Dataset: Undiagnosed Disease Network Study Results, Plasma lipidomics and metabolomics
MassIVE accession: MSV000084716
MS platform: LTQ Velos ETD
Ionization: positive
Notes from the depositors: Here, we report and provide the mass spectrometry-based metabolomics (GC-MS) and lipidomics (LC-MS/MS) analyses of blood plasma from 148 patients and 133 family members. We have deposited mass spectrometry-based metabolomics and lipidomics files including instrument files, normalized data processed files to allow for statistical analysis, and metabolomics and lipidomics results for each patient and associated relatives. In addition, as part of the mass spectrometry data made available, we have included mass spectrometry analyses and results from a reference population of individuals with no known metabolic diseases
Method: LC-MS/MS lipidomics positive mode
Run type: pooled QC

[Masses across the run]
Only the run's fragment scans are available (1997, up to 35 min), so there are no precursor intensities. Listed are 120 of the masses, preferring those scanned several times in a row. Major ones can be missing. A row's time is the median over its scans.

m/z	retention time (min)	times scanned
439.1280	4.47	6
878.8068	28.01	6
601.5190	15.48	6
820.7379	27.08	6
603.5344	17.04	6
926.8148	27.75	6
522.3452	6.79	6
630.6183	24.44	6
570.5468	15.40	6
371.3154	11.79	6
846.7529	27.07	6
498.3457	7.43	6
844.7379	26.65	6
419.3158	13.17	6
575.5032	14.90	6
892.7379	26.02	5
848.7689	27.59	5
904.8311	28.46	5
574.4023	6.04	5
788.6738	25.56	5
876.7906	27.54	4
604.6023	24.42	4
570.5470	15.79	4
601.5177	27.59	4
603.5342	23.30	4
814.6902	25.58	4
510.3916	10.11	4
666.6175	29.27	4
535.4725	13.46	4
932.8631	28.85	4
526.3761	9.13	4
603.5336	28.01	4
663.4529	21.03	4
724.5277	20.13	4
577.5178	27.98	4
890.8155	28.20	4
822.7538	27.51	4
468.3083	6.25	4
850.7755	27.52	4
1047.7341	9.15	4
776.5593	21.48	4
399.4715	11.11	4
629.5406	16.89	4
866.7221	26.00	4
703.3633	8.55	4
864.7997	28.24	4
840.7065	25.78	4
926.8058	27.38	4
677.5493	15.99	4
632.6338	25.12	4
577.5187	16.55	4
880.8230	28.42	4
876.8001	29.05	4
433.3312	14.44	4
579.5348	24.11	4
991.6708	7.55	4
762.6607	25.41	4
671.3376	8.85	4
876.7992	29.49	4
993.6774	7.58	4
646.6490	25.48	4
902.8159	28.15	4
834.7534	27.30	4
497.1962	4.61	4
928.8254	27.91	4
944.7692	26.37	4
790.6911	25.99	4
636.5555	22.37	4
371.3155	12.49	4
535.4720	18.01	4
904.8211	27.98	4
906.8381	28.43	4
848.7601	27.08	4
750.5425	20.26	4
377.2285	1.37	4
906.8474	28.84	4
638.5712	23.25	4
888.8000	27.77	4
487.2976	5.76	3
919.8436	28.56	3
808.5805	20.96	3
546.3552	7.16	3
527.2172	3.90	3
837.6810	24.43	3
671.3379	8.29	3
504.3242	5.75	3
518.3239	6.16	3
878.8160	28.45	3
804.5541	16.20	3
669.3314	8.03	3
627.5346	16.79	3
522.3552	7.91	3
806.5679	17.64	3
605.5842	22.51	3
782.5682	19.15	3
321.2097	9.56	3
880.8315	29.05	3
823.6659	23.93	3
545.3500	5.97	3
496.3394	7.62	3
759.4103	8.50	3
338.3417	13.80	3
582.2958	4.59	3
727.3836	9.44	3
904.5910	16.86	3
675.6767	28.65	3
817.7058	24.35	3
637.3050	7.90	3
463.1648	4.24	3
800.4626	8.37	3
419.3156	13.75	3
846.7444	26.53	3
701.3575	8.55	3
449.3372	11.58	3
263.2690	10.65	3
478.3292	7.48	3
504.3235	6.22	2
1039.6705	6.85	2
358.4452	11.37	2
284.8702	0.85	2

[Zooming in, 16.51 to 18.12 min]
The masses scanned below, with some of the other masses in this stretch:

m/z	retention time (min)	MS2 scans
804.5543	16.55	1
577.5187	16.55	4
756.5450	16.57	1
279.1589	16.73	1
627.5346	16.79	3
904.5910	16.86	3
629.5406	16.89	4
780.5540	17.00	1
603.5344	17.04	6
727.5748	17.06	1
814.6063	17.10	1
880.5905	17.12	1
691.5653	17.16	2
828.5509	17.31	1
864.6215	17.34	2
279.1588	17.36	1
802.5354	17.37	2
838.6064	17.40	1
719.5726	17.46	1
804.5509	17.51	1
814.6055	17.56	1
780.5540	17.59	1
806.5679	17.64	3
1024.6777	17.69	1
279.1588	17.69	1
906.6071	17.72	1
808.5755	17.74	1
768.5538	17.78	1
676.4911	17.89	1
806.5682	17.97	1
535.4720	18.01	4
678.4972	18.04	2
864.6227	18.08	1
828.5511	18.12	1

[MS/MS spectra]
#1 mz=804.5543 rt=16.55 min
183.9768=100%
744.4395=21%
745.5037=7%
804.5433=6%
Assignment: The ion is C46H79NO8P+. Likely class: Glycerophospholipids. A better scan would help confirm this.

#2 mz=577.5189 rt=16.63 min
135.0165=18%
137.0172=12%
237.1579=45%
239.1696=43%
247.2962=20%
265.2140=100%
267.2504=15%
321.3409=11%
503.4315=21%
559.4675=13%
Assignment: The ion is C37H69O4+. A better scan would help confirm this. Much of the strong signal is not assigned to this ion.

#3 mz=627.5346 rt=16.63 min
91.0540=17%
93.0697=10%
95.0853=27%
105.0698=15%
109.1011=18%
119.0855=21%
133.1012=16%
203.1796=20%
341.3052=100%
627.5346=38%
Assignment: Ion formula probably C41H71O4+.
Annotated peaks:
  91.0540 = C7H7+
  93.0697 = C7H9+
  95.0853 = C7H11+
  105.0698 = C8H9+
  109.1011 = C8H13+
  119.0855 = C9H11+
  133.1012 = C10H13+
  203.1796 = C15H23+
  341.3052 = C21H41O3+
  627.5346 = C41H71O4+ precursor

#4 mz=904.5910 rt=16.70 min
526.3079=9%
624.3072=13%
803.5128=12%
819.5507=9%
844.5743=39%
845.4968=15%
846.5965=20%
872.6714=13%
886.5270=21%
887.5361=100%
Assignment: Ion formula probably C47H87NO13P+.

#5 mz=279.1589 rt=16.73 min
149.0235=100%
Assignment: Ion C16H23O4+, likely [M+H]+ of C16H22O4; structure open. Likely class: Benzene and substituted derivatives. A better scan would help confirm this.
Possible structures for C16H22O4 [M+H]+ (probability):
  0.25 Dibutyl phthalate, CCCCOC(=O)c1ccccc1C(=O)OCCCC
  0.05 Diisobutyl phthalate, CC(C)COC(=O)c1ccccc1C(=O)OCC(C)C
  0.03 Octyl hydrogen phthalate, CCCCCCCCOC(=O)c1ccccc1C(=O)O
  0.67 other
Annotated peaks:
  149.0235 = C8H5O3+

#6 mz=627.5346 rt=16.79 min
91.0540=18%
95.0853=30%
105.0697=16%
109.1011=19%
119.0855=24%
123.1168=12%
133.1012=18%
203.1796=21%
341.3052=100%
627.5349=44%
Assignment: Ion formula probably C41H71O4+.
Annotated peaks:
  91.0540 = C7H7+
  95.0853 = C7H11+
  105.0697 = C8H9+
  109.1011 = C8H13+
  119.0855 = C9H11+
  123.1168 = C9H15+
  133.1012 = C10H13+
  203.1796 = C15H23+
  341.3052 = C21H41O3+
  627.5349 = C41H71O4+ precursor

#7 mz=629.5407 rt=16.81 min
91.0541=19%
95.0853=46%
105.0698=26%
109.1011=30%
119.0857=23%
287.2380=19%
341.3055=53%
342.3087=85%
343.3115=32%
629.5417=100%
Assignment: Ion formula probably C41H71O4+. Likely class: Glycerolipids. What was isolated is the M+2 isotope of that ion.

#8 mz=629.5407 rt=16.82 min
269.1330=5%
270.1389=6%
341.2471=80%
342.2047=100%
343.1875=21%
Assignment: Ion formula probably C41H71O4+. What was isolated is the M+2 isotope of that ion.

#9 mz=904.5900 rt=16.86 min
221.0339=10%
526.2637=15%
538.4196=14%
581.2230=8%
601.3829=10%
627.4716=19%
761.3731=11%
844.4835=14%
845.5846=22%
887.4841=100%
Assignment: Ion formula probably C47H87NO13P+. Much of the strong signal is not assigned to this ion.

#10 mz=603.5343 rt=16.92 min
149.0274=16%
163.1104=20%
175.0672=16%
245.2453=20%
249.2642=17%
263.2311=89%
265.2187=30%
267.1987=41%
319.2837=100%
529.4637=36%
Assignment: Ion formula probably C39H71O4+.

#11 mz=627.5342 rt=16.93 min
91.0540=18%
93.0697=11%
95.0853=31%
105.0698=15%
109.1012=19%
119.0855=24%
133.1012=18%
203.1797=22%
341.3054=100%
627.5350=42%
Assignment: Ion formula probably C41H71O4+.
Annotated peaks:
  91.0540 = C7H7+
  93.0697 = C7H9+
  95.0853 = C7H11+
  105.0698 = C8H9+
  109.1012 = C8H13+
  119.0855 = C9H11+
  133.1012 = C10H13+
  203.1797 = C15H23+
  341.3054 = C21H41O3+
  627.5350 = C41H71O4+ precursor

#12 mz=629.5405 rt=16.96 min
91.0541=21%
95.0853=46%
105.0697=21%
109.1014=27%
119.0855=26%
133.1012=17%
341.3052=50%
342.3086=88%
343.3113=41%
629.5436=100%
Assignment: Ion formula probably C41H71O4+. Likely class: Glycerolipids. What was isolated is the M+2 isotope of that ion.

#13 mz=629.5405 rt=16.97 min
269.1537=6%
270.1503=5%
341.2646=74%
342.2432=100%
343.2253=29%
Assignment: Ion formula probably C41H71O4+. What was isolated is the M+2 isotope of that ion.

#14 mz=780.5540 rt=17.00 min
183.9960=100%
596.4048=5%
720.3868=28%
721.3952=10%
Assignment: Ion formula probably C44H79NO8P+.

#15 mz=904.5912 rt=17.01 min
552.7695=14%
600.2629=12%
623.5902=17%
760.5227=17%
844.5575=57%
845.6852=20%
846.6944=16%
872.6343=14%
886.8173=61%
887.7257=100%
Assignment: Ion formula probably C47H87NO13P+. Much of the strong signal is not assigned to this ion.

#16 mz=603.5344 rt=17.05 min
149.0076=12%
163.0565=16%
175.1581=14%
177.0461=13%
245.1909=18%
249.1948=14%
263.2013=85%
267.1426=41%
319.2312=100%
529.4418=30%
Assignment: Ion formula probably C39H71O4+. Much of the strong signal is not assigned to this ion.

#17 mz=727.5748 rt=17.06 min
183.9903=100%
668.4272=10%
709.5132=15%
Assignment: Ion formula probably C41H80N2O6P+. A better scan would help confirm this.

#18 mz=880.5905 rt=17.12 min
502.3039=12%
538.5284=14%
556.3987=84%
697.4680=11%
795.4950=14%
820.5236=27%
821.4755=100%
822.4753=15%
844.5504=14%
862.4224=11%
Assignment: Ion formula probably C45H87NO13P+. A better scan would help confirm this.

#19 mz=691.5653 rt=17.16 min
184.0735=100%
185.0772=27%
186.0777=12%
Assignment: Likely inorganic or metal-containing ion. A better scan would help confirm this.

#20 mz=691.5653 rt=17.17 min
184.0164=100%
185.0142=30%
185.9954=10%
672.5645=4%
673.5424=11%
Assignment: Likely inorganic or metal-containing ion. A better scan would help confirm this.

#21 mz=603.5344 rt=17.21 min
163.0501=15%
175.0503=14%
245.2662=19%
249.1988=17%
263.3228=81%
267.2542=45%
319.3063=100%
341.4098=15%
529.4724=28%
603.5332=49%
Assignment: The ion is C39H71O4+. A better scan would help confirm this. Much of the strong signal is not assigned to this ion.

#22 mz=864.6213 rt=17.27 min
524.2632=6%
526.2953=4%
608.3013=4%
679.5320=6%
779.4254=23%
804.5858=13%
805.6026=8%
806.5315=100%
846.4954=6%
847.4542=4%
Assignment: Ion formula probably C46H90NO11S+. A better scan would help confirm this. Much of the strong signal is not assigned to this ion.

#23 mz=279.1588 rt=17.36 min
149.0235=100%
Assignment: Ion C16H23O4+, likely [M+H]+ of C16H22O4; structure open. Likely class: Benzene and substituted derivatives.
Possible structures for C16H22O4 [M+H]+ (probability):
  0.27 Dibutyl phthalate, CCCCOC(=O)c1ccccc1C(=O)OCCCC
  0.05 Diisobutyl phthalate, CC(C)COC(=O)c1ccccc1C(=O)OCC(C)C
  0.05 Octyl hydrogen phthalate, CCCCCCCCOC(=O)c1ccccc1C(=O)O
  0.63 other
Annotated peaks:
  149.0235 = C8H5O3+

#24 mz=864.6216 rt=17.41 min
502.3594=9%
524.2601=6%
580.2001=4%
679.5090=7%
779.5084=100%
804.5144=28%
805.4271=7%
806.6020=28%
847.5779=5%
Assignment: Ion formula probably C46H90NO11S+. A better scan would help confirm this. Much of the strong signal is not assigned to this ion.

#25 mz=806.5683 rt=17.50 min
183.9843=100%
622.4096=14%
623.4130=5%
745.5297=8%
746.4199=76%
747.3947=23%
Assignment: The ion is C46H81NO8P+. A better scan would help confirm this. Much of the strong signal is not assigned to this ion.

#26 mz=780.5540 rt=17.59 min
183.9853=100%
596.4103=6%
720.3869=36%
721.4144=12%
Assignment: Ion formula probably C44H79NO8P+. Much of the strong signal is not assigned to this ion.

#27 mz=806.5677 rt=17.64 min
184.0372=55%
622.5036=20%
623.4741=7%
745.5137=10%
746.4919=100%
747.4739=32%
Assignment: Ion formula probably C46H81NO8P+. A better scan would help confirm this.

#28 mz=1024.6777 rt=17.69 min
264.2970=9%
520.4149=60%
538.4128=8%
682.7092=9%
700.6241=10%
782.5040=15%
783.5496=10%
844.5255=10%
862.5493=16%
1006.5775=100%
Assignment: Ion formula probably C52H98NO18+. A better scan would help confirm this. Much of the strong signal is not assigned to this ion.

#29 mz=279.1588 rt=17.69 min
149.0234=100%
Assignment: Ion C16H23O4+, likely [M+H]+ of C16H22O4; structure open. Likely class: Benzene and substituted derivatives.
Possible structures for C16H22O4 [M+H]+ (probability):
  0.27 Diisobutyl phthalate, CC(C)COC(=O)c1ccccc1C(=O)OCC(C)C
  0.06 Dibutyl phthalate, CCCCOC(=O)c1ccccc1C(=O)OCCCC
  0.05 Octyl hydrogen phthalate, CCCCCCCCOC(=O)c1ccccc1C(=O)O
  0.62 other
Annotated peaks:
  149.0234 = C8H5O3+

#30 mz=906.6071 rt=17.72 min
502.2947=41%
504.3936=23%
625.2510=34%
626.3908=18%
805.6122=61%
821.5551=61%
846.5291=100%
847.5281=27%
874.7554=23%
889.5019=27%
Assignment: Ion formula probably C47H89NO13P+. This ion alone may not settle the call.

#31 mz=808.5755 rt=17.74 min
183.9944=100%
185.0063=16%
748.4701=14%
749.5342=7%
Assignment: Probably PC 38:6, C46H80NO8P, as [M+H]+. What was isolated is the M+2 isotope of that ion.

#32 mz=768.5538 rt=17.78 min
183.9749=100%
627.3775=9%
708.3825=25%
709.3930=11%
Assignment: Ion formula probably C43H79NO8P+. Much of the strong signal is not assigned to this ion.

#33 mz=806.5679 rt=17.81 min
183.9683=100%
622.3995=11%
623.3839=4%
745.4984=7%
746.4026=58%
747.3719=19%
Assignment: Ion formula probably C46H81NO8P+. A better scan would help confirm this. Much of the strong signal is not assigned to this ion.

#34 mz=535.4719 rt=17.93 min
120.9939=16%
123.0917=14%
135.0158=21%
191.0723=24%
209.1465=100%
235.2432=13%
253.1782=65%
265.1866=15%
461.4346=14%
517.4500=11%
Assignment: The ion is C34H63O4+. A better scan would help confirm this. Much of the strong signal is not assigned to this ion.

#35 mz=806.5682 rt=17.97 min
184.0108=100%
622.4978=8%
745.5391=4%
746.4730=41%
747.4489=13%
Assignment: Ion formula probably C46H81NO8P+. A better scan would help confirm this. Much of the strong signal is not assigned to this ion.

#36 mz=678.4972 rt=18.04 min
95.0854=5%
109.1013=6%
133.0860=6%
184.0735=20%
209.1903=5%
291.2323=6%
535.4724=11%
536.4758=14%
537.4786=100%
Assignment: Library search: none. No confident formula. Precursor loses C2H8NO4P to 537.4786. Low-mass fragments fit 133.0860 C6H13O3+, 109.1013 C8H13+, 95.0854 C7H11+.

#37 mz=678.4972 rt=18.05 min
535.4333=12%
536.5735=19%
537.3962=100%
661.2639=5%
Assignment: The ion is C36H71NO8P+. What was isolated is the M+2 isotope of that ion.

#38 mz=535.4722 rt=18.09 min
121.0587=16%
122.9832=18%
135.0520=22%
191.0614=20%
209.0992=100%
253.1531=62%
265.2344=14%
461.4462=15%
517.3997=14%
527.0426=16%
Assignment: The ion is C34H63O4+. A better scan would help confirm this. Much of the strong signal is not assigned to this ion.

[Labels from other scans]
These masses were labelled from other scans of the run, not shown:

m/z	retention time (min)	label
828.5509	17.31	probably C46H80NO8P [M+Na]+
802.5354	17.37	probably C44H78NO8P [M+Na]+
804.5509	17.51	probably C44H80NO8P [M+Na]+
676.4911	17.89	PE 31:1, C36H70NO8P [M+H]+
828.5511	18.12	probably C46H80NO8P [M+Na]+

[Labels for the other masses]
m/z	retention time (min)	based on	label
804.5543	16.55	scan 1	probably C46H79NO8P+
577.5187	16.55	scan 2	probably C37H69O4+ (the spectrum may be mixed)
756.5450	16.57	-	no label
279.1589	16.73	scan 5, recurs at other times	probably C16H22O4 [M+H]+ (perhaps background, or a peak's tail)
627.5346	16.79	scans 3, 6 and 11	tentatively C41H71O4+
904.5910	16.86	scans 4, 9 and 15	tentatively C47H87NO13P+
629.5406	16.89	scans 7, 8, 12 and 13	perhaps an isotope peak of C41H71O4+
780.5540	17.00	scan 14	tentatively C44H79NO8P+
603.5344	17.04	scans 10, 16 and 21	tentatively C39H71O4+
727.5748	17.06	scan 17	tentatively C41H80N2O6P+
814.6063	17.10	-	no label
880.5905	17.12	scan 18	tentatively C45H87NO13P+
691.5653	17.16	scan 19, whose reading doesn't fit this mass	no label
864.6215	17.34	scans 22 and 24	tentatively C46H90NO11S+ (the spectrum may be mixed)
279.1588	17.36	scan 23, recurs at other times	probably C16H22O4 [M+H]+ (perhaps background, or a peak's tail)
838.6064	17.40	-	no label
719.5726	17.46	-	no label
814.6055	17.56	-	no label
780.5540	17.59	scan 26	tentatively C44H79NO8P+ (the spectrum may be mixed)
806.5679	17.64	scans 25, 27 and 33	probably C46H81NO8P+ (the spectrum may be mixed)
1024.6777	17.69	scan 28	tentatively C52H98NO18+ (the spectrum may be mixed)
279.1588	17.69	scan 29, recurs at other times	probably C16H22O4 [M+H]+ (perhaps background, or a peak's tail)
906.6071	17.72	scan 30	tentatively C47H89NO13P+
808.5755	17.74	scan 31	perhaps an isotope peak of C46H81NO8P+
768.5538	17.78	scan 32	tentatively C43H79NO8P+ (the spectrum may be mixed)
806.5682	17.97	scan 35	tentatively C46H81NO8P+ (the spectrum may be mixed)
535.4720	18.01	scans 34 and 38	probably C34H63O4+ (the spectrum may be mixed)
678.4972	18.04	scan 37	perhaps an isotope peak of C36H71NO8P+
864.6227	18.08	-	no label